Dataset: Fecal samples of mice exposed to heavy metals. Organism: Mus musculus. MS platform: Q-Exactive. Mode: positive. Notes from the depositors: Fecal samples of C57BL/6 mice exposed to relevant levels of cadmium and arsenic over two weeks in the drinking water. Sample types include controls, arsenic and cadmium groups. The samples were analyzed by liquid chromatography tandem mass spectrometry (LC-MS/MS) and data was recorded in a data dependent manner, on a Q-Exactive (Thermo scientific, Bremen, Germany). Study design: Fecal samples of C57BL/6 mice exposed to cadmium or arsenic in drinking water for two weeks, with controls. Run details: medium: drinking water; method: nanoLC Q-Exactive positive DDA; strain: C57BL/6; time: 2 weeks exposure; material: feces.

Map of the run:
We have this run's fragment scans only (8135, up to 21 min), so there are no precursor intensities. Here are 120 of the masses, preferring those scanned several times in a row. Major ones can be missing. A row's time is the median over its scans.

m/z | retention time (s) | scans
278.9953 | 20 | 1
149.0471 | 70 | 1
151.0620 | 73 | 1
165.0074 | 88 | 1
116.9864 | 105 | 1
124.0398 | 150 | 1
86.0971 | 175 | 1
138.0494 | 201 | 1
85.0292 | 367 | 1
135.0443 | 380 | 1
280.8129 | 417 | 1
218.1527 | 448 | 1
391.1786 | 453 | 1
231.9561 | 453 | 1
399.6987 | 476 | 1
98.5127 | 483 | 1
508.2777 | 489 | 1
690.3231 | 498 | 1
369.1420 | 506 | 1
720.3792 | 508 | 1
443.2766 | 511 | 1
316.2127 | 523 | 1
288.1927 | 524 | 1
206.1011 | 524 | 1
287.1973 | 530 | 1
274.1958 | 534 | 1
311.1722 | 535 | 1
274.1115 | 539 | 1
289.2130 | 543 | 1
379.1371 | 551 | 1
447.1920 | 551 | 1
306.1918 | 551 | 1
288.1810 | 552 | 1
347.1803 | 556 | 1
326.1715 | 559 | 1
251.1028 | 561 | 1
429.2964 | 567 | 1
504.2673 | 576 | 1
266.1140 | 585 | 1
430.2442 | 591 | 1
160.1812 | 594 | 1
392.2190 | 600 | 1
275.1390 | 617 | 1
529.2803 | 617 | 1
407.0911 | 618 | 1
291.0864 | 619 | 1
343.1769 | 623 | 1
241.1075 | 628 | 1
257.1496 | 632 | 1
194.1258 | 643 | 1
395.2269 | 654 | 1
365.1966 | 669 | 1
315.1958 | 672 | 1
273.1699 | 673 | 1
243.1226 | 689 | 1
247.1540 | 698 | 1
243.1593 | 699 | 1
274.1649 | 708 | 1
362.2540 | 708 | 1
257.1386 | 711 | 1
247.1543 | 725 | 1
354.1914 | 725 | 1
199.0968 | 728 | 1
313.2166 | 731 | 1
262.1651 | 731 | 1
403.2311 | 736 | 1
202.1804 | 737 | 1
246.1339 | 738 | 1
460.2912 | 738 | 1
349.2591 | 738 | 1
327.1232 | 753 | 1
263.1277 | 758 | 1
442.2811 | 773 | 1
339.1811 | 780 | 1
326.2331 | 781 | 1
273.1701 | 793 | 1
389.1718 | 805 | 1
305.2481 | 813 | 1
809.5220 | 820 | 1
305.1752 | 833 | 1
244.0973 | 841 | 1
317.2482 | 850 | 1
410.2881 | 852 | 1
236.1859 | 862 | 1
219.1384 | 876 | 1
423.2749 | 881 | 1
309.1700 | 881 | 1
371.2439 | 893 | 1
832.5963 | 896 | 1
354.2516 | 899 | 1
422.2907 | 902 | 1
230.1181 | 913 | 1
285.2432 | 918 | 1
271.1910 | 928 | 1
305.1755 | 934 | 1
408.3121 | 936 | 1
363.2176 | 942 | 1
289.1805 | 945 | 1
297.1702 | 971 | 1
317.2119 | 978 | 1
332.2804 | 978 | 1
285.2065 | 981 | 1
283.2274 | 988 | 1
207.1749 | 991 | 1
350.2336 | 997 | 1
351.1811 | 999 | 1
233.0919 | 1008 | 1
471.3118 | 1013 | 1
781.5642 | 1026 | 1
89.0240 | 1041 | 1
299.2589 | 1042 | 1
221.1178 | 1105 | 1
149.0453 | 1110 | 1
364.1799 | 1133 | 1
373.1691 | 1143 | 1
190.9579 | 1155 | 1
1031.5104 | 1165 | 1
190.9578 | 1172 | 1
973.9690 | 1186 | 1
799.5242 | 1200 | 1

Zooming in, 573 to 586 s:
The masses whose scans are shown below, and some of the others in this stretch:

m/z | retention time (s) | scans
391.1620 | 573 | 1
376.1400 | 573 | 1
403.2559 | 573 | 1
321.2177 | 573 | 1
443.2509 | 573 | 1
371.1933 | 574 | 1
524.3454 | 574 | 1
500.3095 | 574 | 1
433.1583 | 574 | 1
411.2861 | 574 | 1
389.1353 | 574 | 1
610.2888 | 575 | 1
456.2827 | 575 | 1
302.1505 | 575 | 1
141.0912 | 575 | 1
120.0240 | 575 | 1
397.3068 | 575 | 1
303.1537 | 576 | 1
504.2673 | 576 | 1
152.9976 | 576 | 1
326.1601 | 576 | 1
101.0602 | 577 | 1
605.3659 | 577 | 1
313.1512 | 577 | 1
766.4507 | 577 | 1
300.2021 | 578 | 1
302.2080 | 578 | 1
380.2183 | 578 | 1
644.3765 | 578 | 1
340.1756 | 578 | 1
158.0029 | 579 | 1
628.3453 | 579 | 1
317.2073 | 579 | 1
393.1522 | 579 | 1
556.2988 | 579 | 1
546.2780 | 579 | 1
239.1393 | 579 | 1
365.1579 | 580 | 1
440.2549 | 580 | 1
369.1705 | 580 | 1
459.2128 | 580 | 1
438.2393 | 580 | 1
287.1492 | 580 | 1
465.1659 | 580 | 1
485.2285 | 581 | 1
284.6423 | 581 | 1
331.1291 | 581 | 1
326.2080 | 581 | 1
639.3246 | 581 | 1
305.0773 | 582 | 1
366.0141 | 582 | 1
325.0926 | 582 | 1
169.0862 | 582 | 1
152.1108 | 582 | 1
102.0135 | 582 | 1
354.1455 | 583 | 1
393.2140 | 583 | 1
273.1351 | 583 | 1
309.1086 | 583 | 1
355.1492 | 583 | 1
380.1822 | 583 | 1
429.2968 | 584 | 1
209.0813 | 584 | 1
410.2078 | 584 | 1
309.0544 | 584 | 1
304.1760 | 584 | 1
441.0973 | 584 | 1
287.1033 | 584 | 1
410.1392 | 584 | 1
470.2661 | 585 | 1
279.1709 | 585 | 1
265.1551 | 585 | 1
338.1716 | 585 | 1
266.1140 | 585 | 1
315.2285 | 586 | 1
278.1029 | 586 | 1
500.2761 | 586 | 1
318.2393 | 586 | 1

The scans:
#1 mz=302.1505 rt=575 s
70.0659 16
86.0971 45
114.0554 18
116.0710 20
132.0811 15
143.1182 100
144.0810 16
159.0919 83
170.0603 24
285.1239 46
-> Ion formula C16H20N3O3+; adduct and structure open. Class: Carboxylic acids and derivatives.
Fragment ions: 70.0659 C4H8N+; 86.0971 C5H12N+; 114.0554 C5H8NO2+; 116.0710 C5H10NO2+; 132.0811 C9H10N+; 143.1182 C7H15N2O+; 144.0810 C10H10N+; 159.0919 C10H11N2+; 170.0603 C11H8NO+; 285.1239 C16H17N2O3+ loss of NH3

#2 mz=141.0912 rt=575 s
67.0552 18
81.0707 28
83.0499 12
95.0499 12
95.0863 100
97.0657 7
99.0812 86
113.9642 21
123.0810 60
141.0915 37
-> C8H13O2+; most likely C8H12O2 as [M+H]+. No structure assigned.
Fragment ions: 67.0552 C5H7+ loss of C3H6O2; 81.0707 C6H9+ loss of C2H4O2; 83.0499 C5H7O+ loss of C3H6O; 95.0499 C6H7O+ loss of C2H6O; 95.0863 C7H11+ loss of CH2O2; 97.0657 C6H9O+ loss of C2H4O; 99.0812 C6H11O+ loss of C2H2O; 123.0810 C8H11O+ loss of H2O; 141.0915 precursor

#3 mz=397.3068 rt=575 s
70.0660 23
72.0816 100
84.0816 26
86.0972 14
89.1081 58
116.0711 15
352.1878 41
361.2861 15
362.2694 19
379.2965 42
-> C22H41N2O4+; most likely C22H40N2O4 as [M+H]+. No structure assigned.
Fragment ions: 70.0660 C4H8N+; 72.0816 C4H10N+; 84.0816 C5H10N+; 86.0972 C5H12N+; 89.1081 C4H13N2+; 116.0711 C5H10NO2+; 361.2861 C22H37N2O2+ loss of 2 H2O; 362.2694 C22H36NO3+ loss of H2O + NH3; 379.2965 C22H39N2O3+ loss of H2O

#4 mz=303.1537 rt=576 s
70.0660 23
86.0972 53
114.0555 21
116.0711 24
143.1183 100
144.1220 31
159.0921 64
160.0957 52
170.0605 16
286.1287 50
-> [M+H]+ of C16H19N3O3; probably trp-pro, NC(Cc1c[nH]c2ccccc12)C(=O)N1CCCC1C(=O)O or a near isomer. Class: Carboxylic acids and derivatives. What was isolated is the M+1 isotope of that ion.

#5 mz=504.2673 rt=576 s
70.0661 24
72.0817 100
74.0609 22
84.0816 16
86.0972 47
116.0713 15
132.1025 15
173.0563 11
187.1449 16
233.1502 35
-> C21H38N5O9+; most likely C21H37N5O9 as [M+H]+. No structure assigned.
Fragment ions: 70.0661 C4H8N+; 72.0817 C4H10N+; 74.0609 C3H8NO+; 84.0816 C5H10N+; 86.0972 C5H12N+; 116.0713 C5H10NO2+; 132.1025 C6H14NO2+; 173.0563 C6H9N2O4+; 187.1449 C9H19N2O2+; 233.1502 C10H21N2O4+

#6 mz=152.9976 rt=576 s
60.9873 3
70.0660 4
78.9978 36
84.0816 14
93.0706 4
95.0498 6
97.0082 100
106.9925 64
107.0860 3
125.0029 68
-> Likely metal adduct ion.

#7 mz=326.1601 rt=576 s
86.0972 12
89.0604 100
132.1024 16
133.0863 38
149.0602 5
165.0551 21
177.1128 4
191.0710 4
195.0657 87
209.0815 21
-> Ion formula probably C16H24NO6+. A better scan would help confirm this.
Fragment ions: 86.0972 C5H12N+; 89.0604 C4H9O2+; 132.1024 C6H14NO2+; 133.0863 C6H13O3+; 149.0602 C9H9O2+; 165.0551 C9H9O3+; 177.1128 C8H17O4+; 195.0657 C10H11O4+; 209.0815 C11H13O4+

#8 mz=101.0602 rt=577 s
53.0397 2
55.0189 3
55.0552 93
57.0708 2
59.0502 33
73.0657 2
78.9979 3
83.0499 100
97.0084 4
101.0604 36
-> Ion formula C5H9O2+; adduct and structure open. May be an in-source fragment.
Fragment ions: 55.0552 C4H7+ loss of CH2O2; 59.0502 C3H7O+ loss of C2H2O; 83.0499 C5H7O+ loss of H2O; 101.0604 precursor

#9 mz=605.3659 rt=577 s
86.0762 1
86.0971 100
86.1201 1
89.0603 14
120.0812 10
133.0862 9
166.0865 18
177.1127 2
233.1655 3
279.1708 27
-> Fragments with one fitting formula: 120.0812 C8H10N+, 89.0603 C4H9O2+, 86.0971 C5H12N+. Often a marker: 86.0971 (leucine or isoleucine immonium); isomers are possible. Candidate ion formulas, none certain: C29H53N2O11+, score 0.19.

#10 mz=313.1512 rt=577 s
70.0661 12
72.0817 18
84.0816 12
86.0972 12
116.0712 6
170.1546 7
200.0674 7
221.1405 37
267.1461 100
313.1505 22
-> Ion formula probably C13H21N4O5+.
Fragment ions: 70.0661 C4H8N+; 72.0817 C4H10N+; 84.0816 C5H10N+; 86.0972 C5H12N+; 116.0712 C5H10NO2+; 170.1546 C10H20NO+; 200.0674 C7H10N3O4+; 267.1461 C12H19N4O3+ loss of CH2O2; 313.1505 precursor

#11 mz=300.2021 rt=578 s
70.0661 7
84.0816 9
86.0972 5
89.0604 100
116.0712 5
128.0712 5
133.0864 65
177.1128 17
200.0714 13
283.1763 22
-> [M+NH4]+ of C12H26O7: Hexaethylene glycol, OCCOCCOCCOCCOCCOCCO, or an isomer much like it.
Chance of each structure for C12H26O7 [M+NH4]+: Hexaethylene glycol, OCCOCCOCCOCCOCCOCCO 0.45; not listed 0.55
Fragment ions: 89.0604 C4H9O2+; 133.0864 C6H13O3+; 283.1763 C12H27O7+ loss of NH3

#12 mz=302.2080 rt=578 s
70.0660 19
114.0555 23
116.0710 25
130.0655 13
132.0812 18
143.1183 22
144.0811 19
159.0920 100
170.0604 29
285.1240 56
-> C14H28N3O4+; most likely C14H27N3O4 as [M+H]+. No structure assigned.
Fragment ions: 70.0660 C4H8N+; 114.0555 C5H8NO2+; 116.0710 C5H10NO2+; 130.0655 C9H8N+; 132.0812 C9H10N+; 143.1183 C7H15N2O+; 144.0811 C10H10N+; 159.0920 C10H11N2+

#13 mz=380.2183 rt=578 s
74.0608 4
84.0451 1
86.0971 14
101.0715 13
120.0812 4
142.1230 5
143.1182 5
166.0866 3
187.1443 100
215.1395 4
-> C19H30N3O5+; most likely C19H29N3O5 as [M+H]+. No structure assigned.
Chance of each structure for C19H29N3O5 [M+H]+: Thr-Ile-Phe, CCC(C)C(NC(=O)C(N)C(C)O)C(=O)NC(Cc1ccccc1)C(=O)O 0.44; Thr-Leu-Phe, CC(C)CC(NC(=O)C(N)C(C)O)C(=O)NC(Cc1ccccc1)C(=O)O 0.07; not listed 0.49
Fragment ions: 74.0608 C3H8NO+; 86.0971 C5H12N+; 101.0715 C4H9N2O+; 120.0812 C8H10N+; 142.1230 C8H16NO+; 143.1182 C7H15N2O+; 187.1443 C9H19N2O2+

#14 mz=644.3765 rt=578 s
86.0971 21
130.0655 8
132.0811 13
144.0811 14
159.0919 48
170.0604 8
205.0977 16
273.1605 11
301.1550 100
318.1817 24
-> Candidate ion formulas, none certain: C27H60NNaO12P+, score 0.71. Under C27H60NNaO12P+: assigned product ions: 318.1817 C13H30NNaO4P+, 273.1605 C12H27NaO3P+, 205.0977 C7H19NaO3P+, 170.0604 C11H8NO+, 144.0811 C10H10N+, 132.0811 C9H10N+, 130.0655 C9H8N+, 86.0971 C5H12N+.

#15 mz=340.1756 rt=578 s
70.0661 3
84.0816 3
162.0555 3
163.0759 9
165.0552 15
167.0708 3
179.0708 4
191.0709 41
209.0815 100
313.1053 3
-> Ion formula C17H26NO6+; adduct and structure open.
Fragment ions: 163.0759 C10H11O2+; 165.0552 C9H9O3+; 191.0709 C11H11O3+; 209.0815 C11H13O4+

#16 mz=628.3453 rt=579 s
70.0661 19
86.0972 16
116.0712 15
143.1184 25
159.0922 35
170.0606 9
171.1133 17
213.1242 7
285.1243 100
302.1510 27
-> Fragments with one fitting formula: 159.0922 C10H11N2+, 116.0712 C5H10NO2+, 86.0972 C5H12N+, 70.0661 C4H8N+. Often a marker: 159.0922 (tryptophan immonium), 86.0972 (leucine or isoleucine immonium), 70.0661 (proline immonium); isomers are possible.

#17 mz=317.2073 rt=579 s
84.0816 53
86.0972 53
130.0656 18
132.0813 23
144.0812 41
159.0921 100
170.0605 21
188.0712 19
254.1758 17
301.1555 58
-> C15H29N2O5+; most likely C15H28N2O5 as [M+H]+. No structure assigned.
Chance of each structure for C15H28N2O5 [M+H]+: 9-[[(5S)-5-amino-5-carboxypentyl]amino]-9-oxononanoic acid, NC(CCCCNC(=O)CCCCCCCC(=O)O)C(=O)O 0.19; 9-[[(1S)-5-amino-1-carboxypentyl]amino]-9-oxononanoic acid, NCCCCC(NC(=O)CCCCCCCC(=O)O)C(=O)O (in silico) 0.06; not listed 0.75
Fragment ions: 84.0816 C5H10N+; 86.0972 C5H12N+; 130.0656 C9H8N+; 132.0813 C9H10N+; 144.0812 C10H10N+; 159.0921 C10H11N2+; 170.0605 C11H8NO+; 254.1758 C14H24NO3+ loss of CH5NO2

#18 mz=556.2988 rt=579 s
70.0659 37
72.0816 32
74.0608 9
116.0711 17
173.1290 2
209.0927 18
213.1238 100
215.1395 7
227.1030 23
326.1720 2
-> Ion formula C25H42N5O9+; adduct and structure open.
Fragment ions: 70.0659 C4H8N+; 72.0816 C4H10N+; 74.0608 C3H8NO+; 116.0711 C5H10NO2+; 209.0927 C10H13N2O3+; 213.1238 C10H17N2O3+; 215.1395 C10H19N2O3+; 227.1030 C10H15N2O4+

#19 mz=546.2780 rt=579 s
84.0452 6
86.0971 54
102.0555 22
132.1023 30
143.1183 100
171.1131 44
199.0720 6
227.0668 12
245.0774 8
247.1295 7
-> Ion formula C23H40N5O10+; adduct and structure open.
Fragment ions: 84.0452 C4H6NO+; 86.0971 C5H12N+; 102.0555 C4H8NO2+; 132.1023 C6H14NO2+; 143.1183 C7H15N2O+; 171.1131 C8H15N2O2+; 199.0720 C8H11N2O4+; 227.0668 C9H11N2O5+; 245.0774 C9H13N2O6+; 247.1295 C10H19N2O5+

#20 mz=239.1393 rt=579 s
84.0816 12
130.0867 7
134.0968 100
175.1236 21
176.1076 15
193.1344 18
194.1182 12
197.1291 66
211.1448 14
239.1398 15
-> C12H19N2O3+; most likely C12H18N2O3 as [M+H]+. No structure assigned.
Chance of each structure for C12H18N2O3 [M+H]+: CC(=O)NC(CCCCn1cccc1)C(=O)O (in silico) 0.13; CC(=O)c1cccn1CCCCC(N)C(=O)O (in silico) 0.06; not listed 0.81
Fragment ions: 84.0816 C5H10N+; 130.0867 C6H12NO2+; 134.0968 C9H12N+; 175.1236 C11H15N2+ loss of CH2O2 + H2O; 176.1076 C11H14NO+ loss of CH5NO2; 193.1344 C11H17N2O+ loss of CH2O2; 194.1182 C11H16NO2+ loss of CH3NO; 197.1291 C10H17N2O2+ loss of C2H2O; 211.1448 C11H19N2O2+ loss of CO; 239.1398 precursor

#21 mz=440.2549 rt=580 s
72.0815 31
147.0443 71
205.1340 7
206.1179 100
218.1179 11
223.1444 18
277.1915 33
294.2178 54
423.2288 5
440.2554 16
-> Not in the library, but it fragments like Dicoumaroyl Spermidine (O=C(C=Cc1ccc(O)cc1)NCCCCNCCCNC(=O)C=Cc1ccc(O)cc1) offset by +2.0157 = +H2. Likely C25H33N3O4, observed as [M+H]+. Probably two more hydrogens (a reduced form); the site is not known. The formula is firmer than the structure.
Fragment ions: 72.0815 C4H10N+; 147.0443 C9H7O2+; 205.1340 C12H17N2O+; 206.1179 C12H16NO2+; 223.1444 C12H19N2O2+; 277.1915 C16H25N2O2+; 294.2178 C16H28N3O2+; 423.2288 C25H31N2O4+ loss of NH3; 440.2554 precursor

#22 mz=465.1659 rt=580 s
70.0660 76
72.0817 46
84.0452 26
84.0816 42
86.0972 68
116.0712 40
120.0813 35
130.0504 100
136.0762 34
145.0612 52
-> Fragments with one fitting formula: 145.0612 C5H9N2O3+, 130.0504 C5H8NO3+, 120.0813 C8H10N+, 116.0712 C5H10NO2+, 86.0972 C5H12N+, 84.0816 C5H10N+, 84.0452 C4H6NO+, 72.0817 C4H10N+, 70.0660 C4H8N+. Often a marker: 120.0813 (phenylalanine immonium), 86.0972 (leucine or isoleucine immonium), 84.0816 (lysine or pipecolate immonium); isomers are possible. Candidate ion formulas, none certain: C17H29N4O9S+, score 0.28.

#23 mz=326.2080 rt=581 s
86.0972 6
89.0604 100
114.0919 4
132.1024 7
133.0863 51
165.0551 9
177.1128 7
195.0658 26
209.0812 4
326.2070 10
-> Ion formula probably C16H28N3O4+.
Fragment ions: 86.0972 C5H12N+; 114.0919 C6H12NO+; 132.1024 C6H14NO2+; 165.0551 C9H9O3+; 195.0658 C10H11O4+; 209.0812 C11H13O4+; 326.2070 precursor

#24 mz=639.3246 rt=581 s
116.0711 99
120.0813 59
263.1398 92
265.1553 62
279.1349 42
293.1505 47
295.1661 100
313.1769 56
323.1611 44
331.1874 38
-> C30H47N4O11+; most likely C30H46N4O11 as [M+H]+. No structure assigned.
Chance of each structure for C30H46N4O11 [M+H]+: CC(C)CC(NC(=O)C(NCC(=O)C(O)C(O)C(O)CO)C(C)O)C(=O)NC(Cc1ccccc1)C(=O)N1CCCC1C(=O)O (in silico) 0.18; not listed 0.82
Fragment ions: 116.0711 C5H10NO2+; 120.0813 C8H10N+; 263.1398 C14H19N2O3+; 265.1553 C14H21N2O3+; 279.1349 C14H19N2O4+; 293.1505 C15H21N2O4+; 295.1661 C15H23N2O4+; 313.1769 C15H25N2O5+; 323.1611 C16H23N2O5+; 331.1874 C15H27N2O6+

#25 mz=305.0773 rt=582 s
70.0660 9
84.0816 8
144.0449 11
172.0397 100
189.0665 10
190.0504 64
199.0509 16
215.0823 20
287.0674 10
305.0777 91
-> C14H13N2O6+; most likely C14H12N2O6 as [M+H]+. No structure assigned.
Chance of each structure for C14H12N2O6 [M+H]+: 2-(2-oxo-1,2-dihydroquinoline-4-carboxamido)succinic acid, O=C(O)CC(NC(=O)c1cc(O)nc2ccccc12)C(=O)O 0.18; not listed 0.82
Fragment ions: 70.0660 C4H8N+; 144.0449 C9H6NO+; 172.0397 C10H6NO2+; 189.0665 C10H9N2O2+; 190.0504 C10H8NO3+; 199.0509 C11H7N2O2+; 215.0823 C12H11N2O2+ loss of C2H2O4; 287.0674 C14H11N2O5+ loss of H2O; 305.0777 precursor

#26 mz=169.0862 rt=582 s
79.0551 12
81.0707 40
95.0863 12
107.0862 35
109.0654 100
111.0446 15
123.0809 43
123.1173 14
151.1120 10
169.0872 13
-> Ion formula C9H13O3+; adduct and structure open. May be an in-source fragment.
Fragment ions: 79.0551 C6H7+ loss of C3H6O3; 81.0707 C6H9+ loss of C3H4O3; 95.0863 C7H11+ loss of C2H2O3; 107.0862 C8H11+ loss of CH2O3; 109.0654 C7H9O+ loss of C2H4O2; 111.0446 C6H7O2+ loss of C3H6O; 123.0809 C8H11O+ loss of CH2O2; 169.0872 precursor

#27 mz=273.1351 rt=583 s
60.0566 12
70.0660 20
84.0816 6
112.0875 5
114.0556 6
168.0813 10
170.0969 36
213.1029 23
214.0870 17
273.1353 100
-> Level 4: C14H16N4O2 | [M+H]+.
Fragment ions: 70.0660 C4H8N+; 84.0816 C5H10N+; 112.0875 C5H10N3+; 114.0556 C5H8NO2+; 168.0813 C12H10N+; 170.0969 C12H12N+; 213.1029 C13H13N2O+ loss of CH4N2O; 214.0870 C13H12NO2+ loss of CH5N3; 273.1353 precursor

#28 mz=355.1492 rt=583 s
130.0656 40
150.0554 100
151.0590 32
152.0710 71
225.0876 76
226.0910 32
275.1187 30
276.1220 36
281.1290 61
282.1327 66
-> C19H20N3O4+; most likely C19H19N3O4 as [M+H]+. No structure assigned. What was isolated is the M+1 isotope of that ion.

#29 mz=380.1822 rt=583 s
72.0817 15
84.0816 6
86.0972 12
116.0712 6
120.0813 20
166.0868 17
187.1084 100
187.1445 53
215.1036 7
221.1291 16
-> [M+H]+ of C18H25N3O6; probably Asp-Val-Phe, CC(C)C(NC(=O)C(N)CC(=O)O)C(=O)NC(Cc1ccccc1)C(=O)O or a near isomer.
Fragment ions: 72.0817 C4H10N+; 84.0816 C5H10N+; 86.0972 C5H12N+; 116.0712 C5H10NO2+; 120.0813 C8H10N+; 166.0868 C9H12NO2+; 187.1084 C8H15N2O3+; 187.1445 C9H19N2O2+; 215.1036 C9H15N2O4+; 221.1291 C12H17N2O2+

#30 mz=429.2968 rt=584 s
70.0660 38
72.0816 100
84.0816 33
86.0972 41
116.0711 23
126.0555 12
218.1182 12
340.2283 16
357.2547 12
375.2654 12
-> C22H41N2O6+; most likely C22H40N2O6 as [M+H]+. No structure assigned.
Fragment ions: 70.0660 C4H8N+; 72.0816 C4H10N+; 84.0816 C5H10N+; 86.0972 C5H12N+; 116.0711 C5H10NO2+; 126.0555 C6H8NO2+; 218.1182 C13H16NO2+; 340.2283 C22H30NO2+; 357.2547 C22H33N2O2+; 375.2654 C22H35N2O3+ loss of 3 H2O

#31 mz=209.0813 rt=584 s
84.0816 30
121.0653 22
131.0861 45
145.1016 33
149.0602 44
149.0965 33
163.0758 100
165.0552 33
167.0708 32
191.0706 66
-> Formula only (level 4): ion C11H13O4+; adduct uncertain.
Fragment ions: 121.0653 C8H9O+ loss of C3H4O3; 131.0861 C10H11+ loss of CH2O4; 149.0602 C9H9O2+ loss of C2H4O2; 163.0758 C10H11O2+ loss of CH2O2; 165.0552 C9H9O3+ loss of C2H4O; 167.0708 C9H11O3+ loss of C2H2O; 191.0706 C11H11O3+ loss of H2O

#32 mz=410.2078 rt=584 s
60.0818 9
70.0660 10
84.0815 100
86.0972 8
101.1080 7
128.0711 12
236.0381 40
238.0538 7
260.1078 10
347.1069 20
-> Fragments with one fitting formula: 101.1080 C5H13N2+, 86.0972 C5H12N+, 84.0815 C5H10N+, 70.0660 C4H8N+, 60.0818 C3H10N+. Often a marker: 84.0815 (lysine or pipecolate immonium); isomers are possible. Candidate ion formulas, none certain: C23H28N3O4+, score 0.14.

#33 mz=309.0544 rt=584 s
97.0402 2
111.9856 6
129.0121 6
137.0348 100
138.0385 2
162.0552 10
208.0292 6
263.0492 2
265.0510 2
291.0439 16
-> Mass differences fit H2O to 291.0439. Candidate ion formulas, none certain: C13H13N2O5S+, score 0.89. The first would be C13H12N2O5S as [M+H]+. Under C13H13N2O5S+: fragment formulas: 291.0439 C13H11N2O4S+, 162.0552 C9H8NO2+, 137.0348 C6H5N2O2+, 129.0121 C4H5N2OS+, 111.9856 C4H2NOS+.

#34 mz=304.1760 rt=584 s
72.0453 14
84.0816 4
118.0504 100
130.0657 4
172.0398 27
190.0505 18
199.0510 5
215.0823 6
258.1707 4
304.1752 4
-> Ion formula probably C14H26NO6+.
Fragment ions: 72.0453 C3H6NO+; 118.0504 C4H8NO3+; 130.0657 C9H8N+; 258.1707 C13H24NO4+ loss of CH2O2; 304.1752 precursor

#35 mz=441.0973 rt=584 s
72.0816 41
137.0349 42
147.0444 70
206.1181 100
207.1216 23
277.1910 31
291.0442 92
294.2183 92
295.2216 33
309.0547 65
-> Mass differences fit C5H8O4 to 309.0547. Fragments with one fitting formula: 72.0816 C4H10N+.

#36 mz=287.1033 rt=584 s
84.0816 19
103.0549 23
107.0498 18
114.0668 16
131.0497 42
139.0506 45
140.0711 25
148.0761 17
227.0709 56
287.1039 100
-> Ion C15H15N2O4+; neutral C15H14N2O4, RDBE 10; structure open.
Fragment ions: 84.0816 C5H10N+; 103.0549 C8H7+; 107.0498 C7H7O+; 131.0497 C9H7O+; 139.0506 C6H7N2O2+; 140.0711 C7H10NO2+; 148.0761 C9H10NO+; 227.0709 C14H11O3+ loss of CH4N2O; 287.1039 precursor

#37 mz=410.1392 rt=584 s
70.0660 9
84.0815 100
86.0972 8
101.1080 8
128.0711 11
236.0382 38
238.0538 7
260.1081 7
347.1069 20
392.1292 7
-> C18H24N3O6S+; most likely C18H23N3O6S as [M+H]+. No structure assigned.
Fragment ions: 70.0660 C4H8N+; 84.0815 C5H10N+; 86.0972 C5H12N+; 101.1080 C5H13N2+; 128.0711 C6H10NO2+; 236.0382 C11H10NO3S+; 238.0538 C11H12NO3S+; 260.1081 C10H18N3O3S+; 347.1069 C17H19N2O4S+ loss of CH5NO2; 392.1292 C18H22N3O5S+ loss of H2O

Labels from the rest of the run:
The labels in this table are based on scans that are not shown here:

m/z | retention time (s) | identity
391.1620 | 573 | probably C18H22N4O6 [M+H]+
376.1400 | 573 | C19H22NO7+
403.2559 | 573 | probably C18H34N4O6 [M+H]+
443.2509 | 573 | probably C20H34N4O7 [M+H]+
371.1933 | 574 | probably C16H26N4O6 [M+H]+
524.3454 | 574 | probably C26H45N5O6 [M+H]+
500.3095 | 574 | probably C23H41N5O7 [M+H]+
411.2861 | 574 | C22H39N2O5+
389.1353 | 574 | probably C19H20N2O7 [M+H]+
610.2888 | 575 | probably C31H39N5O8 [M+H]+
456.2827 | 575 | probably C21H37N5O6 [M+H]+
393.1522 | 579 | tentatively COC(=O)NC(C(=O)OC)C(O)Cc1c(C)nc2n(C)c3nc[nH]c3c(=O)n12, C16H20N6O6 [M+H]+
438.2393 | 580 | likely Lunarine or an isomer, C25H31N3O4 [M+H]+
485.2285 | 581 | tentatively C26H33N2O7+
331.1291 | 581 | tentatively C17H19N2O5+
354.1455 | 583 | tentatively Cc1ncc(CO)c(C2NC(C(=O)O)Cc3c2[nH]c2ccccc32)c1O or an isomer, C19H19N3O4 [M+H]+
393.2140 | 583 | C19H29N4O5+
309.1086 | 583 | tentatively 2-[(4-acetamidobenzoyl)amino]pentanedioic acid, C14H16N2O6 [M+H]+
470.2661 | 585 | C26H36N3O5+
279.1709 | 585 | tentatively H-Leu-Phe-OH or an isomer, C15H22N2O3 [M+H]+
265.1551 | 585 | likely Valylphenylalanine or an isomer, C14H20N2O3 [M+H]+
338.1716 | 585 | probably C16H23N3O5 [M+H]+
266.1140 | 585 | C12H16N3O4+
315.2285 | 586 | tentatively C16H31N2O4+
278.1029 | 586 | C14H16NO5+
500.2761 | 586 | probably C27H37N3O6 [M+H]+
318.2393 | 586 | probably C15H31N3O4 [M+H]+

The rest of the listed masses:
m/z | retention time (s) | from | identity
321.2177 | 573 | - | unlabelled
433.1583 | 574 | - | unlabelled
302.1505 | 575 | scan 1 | C16H20N3O3+
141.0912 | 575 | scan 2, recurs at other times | probably C8H12O2 [M+H]+ (perhaps background, or a peak's tail)
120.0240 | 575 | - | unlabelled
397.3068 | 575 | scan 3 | probably C22H40N2O4 [M+H]+
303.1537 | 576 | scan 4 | perhaps an isotope peak of C16H20N3O3+
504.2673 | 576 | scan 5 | probably C21H37N5O9 [M+H]+
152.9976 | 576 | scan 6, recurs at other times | probably a metal adduct ion (perhaps background, or a peak's tail)
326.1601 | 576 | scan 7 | tentatively C16H24NO6+
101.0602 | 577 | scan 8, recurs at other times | C5H9O2+ (perhaps background, or a peak's tail)
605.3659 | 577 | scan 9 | unlabelled
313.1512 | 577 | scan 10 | tentatively C13H21N4O5+
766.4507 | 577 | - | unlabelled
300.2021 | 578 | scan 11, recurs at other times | Hexaethylene glycol or an isomer, C12H26O7 [M+NH4]+, usually a lab contaminant (perhaps background, or a peak's tail)
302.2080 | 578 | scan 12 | probably C14H27N3O4 [M+H]+
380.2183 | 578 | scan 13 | probably C19H29N3O5 [M+H]+
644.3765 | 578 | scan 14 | unlabelled
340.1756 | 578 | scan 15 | C17H26NO6+
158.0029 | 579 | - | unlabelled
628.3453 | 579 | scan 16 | unlabelled
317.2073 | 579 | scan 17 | probably C15H28N2O5 [M+H]+
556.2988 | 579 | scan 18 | C25H42N5O9+
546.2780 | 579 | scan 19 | C23H40N5O10+
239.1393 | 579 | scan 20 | probably C12H18N2O3 [M+H]+
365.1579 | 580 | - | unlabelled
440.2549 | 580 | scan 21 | probably C25H33N3O4 [M+H]+
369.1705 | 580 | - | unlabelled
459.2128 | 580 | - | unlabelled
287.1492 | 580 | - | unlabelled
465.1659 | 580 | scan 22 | unlabelled
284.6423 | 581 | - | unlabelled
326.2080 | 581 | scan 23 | tentatively C16H28N3O4+
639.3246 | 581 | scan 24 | probably C30H46N4O11 [M+H]+
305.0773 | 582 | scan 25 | probably C14H12N2O6 [M+H]+
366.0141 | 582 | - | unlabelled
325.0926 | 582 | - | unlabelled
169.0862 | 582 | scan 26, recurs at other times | C9H13O3+ (perhaps background, or a peak's tail)
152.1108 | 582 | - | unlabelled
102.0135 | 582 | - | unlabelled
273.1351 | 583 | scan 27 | probably C14H16N4O2 [M+H]+
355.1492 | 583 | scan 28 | perhaps an isotope peak of C19H20N3O4+
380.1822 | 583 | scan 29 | likely Asp-Val-Phe or an isomer, C18H25N3O6 [M+H]+
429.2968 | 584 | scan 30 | probably C22H40N2O6 [M+H]+
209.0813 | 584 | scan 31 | C11H13O4+
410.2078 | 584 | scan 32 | unlabelled
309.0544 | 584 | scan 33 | unlabelled
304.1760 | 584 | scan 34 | tentatively C14H26NO6+
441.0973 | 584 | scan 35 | unlabelled
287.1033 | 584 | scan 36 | C15H15N2O4+
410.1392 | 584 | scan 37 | probably C18H23N3O6S [M+H]+